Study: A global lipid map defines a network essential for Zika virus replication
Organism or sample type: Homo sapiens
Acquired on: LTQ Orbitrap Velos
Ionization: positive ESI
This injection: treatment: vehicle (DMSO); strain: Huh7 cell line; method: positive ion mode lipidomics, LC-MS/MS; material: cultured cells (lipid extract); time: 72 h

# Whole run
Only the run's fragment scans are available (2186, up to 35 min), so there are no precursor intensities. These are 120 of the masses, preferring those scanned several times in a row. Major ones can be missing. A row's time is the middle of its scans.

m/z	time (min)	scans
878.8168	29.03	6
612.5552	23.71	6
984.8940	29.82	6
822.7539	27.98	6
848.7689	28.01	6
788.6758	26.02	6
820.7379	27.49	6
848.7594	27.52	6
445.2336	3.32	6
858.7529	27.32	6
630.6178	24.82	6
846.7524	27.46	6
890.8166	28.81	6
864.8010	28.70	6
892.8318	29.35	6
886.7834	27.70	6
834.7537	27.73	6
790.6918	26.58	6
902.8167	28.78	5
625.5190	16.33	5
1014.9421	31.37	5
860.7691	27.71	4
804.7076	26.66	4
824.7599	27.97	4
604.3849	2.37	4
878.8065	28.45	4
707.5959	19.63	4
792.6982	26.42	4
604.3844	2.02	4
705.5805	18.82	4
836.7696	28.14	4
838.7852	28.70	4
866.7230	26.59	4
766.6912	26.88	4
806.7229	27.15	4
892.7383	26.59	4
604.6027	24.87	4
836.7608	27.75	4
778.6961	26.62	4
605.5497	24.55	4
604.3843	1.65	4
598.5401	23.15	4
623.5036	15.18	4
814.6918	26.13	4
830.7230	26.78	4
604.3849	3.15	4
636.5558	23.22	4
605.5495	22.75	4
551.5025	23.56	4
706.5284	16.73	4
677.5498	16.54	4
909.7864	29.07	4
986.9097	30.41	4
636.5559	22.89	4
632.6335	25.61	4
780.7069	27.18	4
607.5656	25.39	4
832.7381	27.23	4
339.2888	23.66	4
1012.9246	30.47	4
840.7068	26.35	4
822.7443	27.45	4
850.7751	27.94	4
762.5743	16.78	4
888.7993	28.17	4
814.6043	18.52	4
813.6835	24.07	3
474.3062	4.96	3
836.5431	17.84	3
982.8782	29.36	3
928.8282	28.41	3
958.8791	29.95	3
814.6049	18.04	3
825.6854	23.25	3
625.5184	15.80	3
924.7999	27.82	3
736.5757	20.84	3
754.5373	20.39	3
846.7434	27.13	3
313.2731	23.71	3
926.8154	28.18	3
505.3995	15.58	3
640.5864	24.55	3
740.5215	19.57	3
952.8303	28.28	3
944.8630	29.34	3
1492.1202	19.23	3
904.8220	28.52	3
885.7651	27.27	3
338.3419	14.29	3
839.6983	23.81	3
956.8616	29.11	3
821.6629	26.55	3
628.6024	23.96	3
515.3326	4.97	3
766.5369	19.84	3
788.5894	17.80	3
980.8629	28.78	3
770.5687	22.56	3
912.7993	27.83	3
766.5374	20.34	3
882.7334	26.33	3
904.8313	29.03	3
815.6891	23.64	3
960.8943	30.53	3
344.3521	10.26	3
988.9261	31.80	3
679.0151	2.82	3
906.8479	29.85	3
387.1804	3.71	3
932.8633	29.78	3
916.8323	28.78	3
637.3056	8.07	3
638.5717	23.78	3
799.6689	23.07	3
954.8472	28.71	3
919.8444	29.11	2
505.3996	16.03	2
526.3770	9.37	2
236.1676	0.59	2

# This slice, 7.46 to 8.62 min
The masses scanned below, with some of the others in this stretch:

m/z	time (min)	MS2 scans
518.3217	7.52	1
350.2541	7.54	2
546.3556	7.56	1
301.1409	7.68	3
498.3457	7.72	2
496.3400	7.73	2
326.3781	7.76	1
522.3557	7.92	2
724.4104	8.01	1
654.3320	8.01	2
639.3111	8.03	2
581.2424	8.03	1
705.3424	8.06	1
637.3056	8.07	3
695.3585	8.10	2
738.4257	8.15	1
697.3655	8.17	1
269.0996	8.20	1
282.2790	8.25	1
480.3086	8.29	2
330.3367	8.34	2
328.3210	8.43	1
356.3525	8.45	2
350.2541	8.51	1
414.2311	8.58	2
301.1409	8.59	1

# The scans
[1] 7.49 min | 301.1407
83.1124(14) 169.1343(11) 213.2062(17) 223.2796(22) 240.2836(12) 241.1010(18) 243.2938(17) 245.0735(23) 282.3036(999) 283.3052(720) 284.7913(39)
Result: Ion formula C16H22NaO4+; adduct and structure open. Another ion of the same compound would help confirm this. Some main peaks are unassigned, so the spectrum may be mixed.

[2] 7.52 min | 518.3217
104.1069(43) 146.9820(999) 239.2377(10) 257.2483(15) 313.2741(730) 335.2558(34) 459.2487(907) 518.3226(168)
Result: A weak lead: LPC 16:0, C24H50NO7P, [M+Na]+. (p = 0.64).
Peak formulas, by exact mass:
  m/z 104.1069 C5H14NO+
  m/z 146.9820 C2H5NaO4P+
  m/z 313.2741 C19H37O3+
  m/z 459.2487 C21H41NaO7P+ (C3H9N lost)
  m/z 518.3226 C24H50NNaO7P+ precursor

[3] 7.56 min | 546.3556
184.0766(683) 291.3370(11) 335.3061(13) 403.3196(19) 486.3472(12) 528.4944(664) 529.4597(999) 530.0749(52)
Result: Tentative composition C28H53NO7P+. Some main peaks are unassigned, so the spectrum may be mixed.

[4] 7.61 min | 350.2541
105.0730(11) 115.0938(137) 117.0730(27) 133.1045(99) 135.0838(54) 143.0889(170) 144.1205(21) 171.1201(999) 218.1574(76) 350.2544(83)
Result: Tentative formulas, best first: C18H40NOS2+, score 0.19.

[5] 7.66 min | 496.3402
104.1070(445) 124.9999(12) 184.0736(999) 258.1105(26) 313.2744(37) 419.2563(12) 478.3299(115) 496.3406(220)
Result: Fragments are those of a lysophosphatidylcholine. Mass fits LPC 16:0, C24H50NO7P, as [M+H]+.
Peak formulas, by exact mass:
  m/z 104.1070 C5H14NO+
  m/z 184.0736 C5H15NO4P+
  m/z 478.3299 C24H49NO6P+ (H2O lost)
  m/z 496.3406 C24H51NO7P+ precursor

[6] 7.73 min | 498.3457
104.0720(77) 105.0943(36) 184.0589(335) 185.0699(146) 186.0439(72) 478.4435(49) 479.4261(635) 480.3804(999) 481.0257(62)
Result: Ion formula C24H51NO7P+; adduct and structure open. What was isolated is the M+2 isotope of that ion.

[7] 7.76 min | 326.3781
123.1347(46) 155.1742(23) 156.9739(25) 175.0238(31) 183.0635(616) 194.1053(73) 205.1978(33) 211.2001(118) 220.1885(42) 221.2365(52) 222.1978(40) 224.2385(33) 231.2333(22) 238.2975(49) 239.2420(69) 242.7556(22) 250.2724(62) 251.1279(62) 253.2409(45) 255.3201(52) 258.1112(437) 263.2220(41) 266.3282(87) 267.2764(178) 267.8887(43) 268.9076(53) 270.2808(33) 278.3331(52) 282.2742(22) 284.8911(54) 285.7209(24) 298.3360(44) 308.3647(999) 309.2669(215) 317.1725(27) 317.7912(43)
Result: Tentative composition C22H48N+. Some main peaks are unassigned, so the spectrum may be mixed.

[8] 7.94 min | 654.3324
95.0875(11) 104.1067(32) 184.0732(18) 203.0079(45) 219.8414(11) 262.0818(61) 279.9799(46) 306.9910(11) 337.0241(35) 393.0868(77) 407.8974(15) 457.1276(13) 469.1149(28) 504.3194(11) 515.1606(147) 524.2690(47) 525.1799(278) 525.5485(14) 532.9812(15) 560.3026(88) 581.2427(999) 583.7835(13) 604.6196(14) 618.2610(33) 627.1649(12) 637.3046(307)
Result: Tentative composition C33H54NO8P2+. (p = 0.58).
Ranked candidates for C33H50O8P2 [M+NH4]+:
  CC(C)(C)c1ccc(OP2(=O)OCC3(CO2)COP(=O)(Oc2ccc(C(C)(C)C)cc2C(C)(C)C)OC3)c(C(C)(C)C)c1 0.33
  something else 0.67
Peak formulas, by exact mass:
  m/z 393.0868 C15H23O8P2+
  m/z 524.2690 C27H44NO5P2+
  m/z 525.1799 C25H35O8P2+
  m/z 581.2427 C29H43O8P2+ (C4H11N lost)
  m/z 637.3046 C33H51O8P2+ (NH3 lost)

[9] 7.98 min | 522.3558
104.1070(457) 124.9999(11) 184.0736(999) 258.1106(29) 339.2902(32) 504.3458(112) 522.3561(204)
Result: Fragments are those of a lysophosphatidylcholine. Mass fits LPC 18:1, C26H52NO7P, as [M+H]+.
Peak formulas, by exact mass:
  m/z 104.1070 C5H14NO+
  m/z 184.0736 C5H15NO4P+
  m/z 504.3458 C26H51NO6P+ (H2O lost)
  m/z 522.3561 C26H53NO7P+ precursor

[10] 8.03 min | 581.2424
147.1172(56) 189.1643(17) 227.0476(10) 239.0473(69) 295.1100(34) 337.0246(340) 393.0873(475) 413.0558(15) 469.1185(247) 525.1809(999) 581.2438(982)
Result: Tentative formulas, best first: C29H43O8P2+, score 0.18. Mass differences fit C4H8 to 525.1809. Fragments with one fitting formula: 147.1172 C11H15+.

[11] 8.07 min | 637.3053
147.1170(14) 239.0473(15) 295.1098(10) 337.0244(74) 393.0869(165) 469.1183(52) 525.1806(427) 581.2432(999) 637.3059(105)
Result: Tentative composition C33H51O8P2+. Another ion of the same compound would help confirm this. (p = 0.71).
Peak formulas, by exact mass:
  m/z 337.0244 C11H15O8P2+
  m/z 393.0869 C15H23O8P2+
  m/z 469.1183 C21H27O8P2+
  m/z 525.1806 C25H35O8P2+
  m/z 581.2432 C29H43O8P2+ (C4H8 lost)
  m/z 637.3059 C33H51O8P2+ precursor

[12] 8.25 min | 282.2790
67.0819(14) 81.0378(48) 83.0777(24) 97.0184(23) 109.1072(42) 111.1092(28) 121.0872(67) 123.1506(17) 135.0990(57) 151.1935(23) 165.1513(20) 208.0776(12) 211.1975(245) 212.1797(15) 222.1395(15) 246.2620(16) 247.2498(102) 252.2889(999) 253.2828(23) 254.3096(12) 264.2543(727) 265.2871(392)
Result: Tentative composition C18H36NO+. Some main peaks are unassigned, so the spectrum may be mixed.

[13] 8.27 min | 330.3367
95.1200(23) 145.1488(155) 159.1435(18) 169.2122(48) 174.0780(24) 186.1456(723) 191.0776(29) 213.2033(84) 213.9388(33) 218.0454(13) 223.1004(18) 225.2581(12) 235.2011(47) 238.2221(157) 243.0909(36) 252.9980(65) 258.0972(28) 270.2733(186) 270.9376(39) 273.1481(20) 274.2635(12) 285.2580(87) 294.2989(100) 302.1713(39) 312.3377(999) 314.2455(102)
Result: Tentative composition C20H44NO2+. Some main peaks are unassigned, so the spectrum may be mixed.

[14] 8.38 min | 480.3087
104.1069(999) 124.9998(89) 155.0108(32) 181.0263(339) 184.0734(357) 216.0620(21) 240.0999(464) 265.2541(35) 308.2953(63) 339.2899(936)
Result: Ion formula C23H47NO7P+; adduct and structure open. (p = 1.00).
Peak formulas, by exact mass:
  m/z 104.1069 C5H14NO+
  m/z 124.9998 C2H6O4P+
  m/z 181.0263 C5H10O5P+
  m/z 184.0734 C5H15NO4P+
  m/z 240.0999 C8H19NO5P+
  m/z 308.2953 C20H38NO+
  m/z 339.2899 C21H39O3+

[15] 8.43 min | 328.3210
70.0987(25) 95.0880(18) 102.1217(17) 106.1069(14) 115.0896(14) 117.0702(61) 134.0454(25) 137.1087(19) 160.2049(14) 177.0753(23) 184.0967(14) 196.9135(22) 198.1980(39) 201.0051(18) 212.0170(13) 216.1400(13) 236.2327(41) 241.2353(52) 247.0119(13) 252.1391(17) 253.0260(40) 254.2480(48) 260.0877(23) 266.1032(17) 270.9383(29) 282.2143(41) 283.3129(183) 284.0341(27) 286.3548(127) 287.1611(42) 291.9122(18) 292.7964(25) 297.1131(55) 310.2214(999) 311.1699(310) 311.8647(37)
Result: Tentative composition C20H42NO2+. Some main peaks are unassigned, so the spectrum may be mixed.

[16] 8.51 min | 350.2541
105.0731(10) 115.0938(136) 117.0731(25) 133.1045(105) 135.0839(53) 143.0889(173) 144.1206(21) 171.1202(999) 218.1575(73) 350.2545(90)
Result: Tentative formulas, best first: C18H40NOS2+, score 0.19.

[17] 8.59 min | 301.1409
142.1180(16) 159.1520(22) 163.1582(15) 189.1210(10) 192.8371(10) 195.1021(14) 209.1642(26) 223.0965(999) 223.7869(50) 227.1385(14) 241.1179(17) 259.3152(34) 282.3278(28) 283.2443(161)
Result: Tentative composition C16H22NaO4+. (p = 0.76).
Peak formulas, by exact mass:
  m/z 223.0965 C12H15O4+ (C4H7Na lost)

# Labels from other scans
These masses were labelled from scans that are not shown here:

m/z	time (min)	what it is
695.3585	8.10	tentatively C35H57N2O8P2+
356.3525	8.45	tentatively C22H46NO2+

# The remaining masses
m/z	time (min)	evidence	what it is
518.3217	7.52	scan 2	tentatively LPC 16:0, C24H50NO7P [M+Na]+
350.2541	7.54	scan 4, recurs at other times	unlabelled (perhaps background, or a peak's tail)
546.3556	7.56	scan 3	tentatively C28H53NO7P+ (the spectrum may be mixed)
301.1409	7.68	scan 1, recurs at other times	probably C16H22NaO4+ (the spectrum may be mixed) (perhaps background, or a peak's tail)
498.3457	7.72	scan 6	perhaps an isotope peak of C24H51NO7P+
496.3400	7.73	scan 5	LPC 16:0, C24H50NO7P [M+H]+
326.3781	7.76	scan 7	tentatively C22H48N+ (the spectrum may be mixed)
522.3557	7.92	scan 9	LPC 18:1, C26H52NO7P [M+H]+
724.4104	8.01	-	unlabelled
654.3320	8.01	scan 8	tentatively C33H54NO8P2+
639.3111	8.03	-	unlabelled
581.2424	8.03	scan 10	unlabelled
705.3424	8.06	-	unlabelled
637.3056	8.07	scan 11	tentatively C33H51O8P2+
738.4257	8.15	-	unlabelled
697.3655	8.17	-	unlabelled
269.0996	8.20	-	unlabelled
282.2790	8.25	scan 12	tentatively C18H36NO+ (the spectrum may be mixed)
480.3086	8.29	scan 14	C23H47NO7P+
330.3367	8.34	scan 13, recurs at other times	tentatively C20H44NO2+ (the spectrum may be mixed) (perhaps background, or a peak's tail)
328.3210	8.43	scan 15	tentatively C20H42NO2+ (the spectrum may be mixed)
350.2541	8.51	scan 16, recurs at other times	unlabelled (perhaps background, or a peak's tail)
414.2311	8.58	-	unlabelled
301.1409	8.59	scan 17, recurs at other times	tentatively C16H22NaO4+ (perhaps background, or a peak's tail)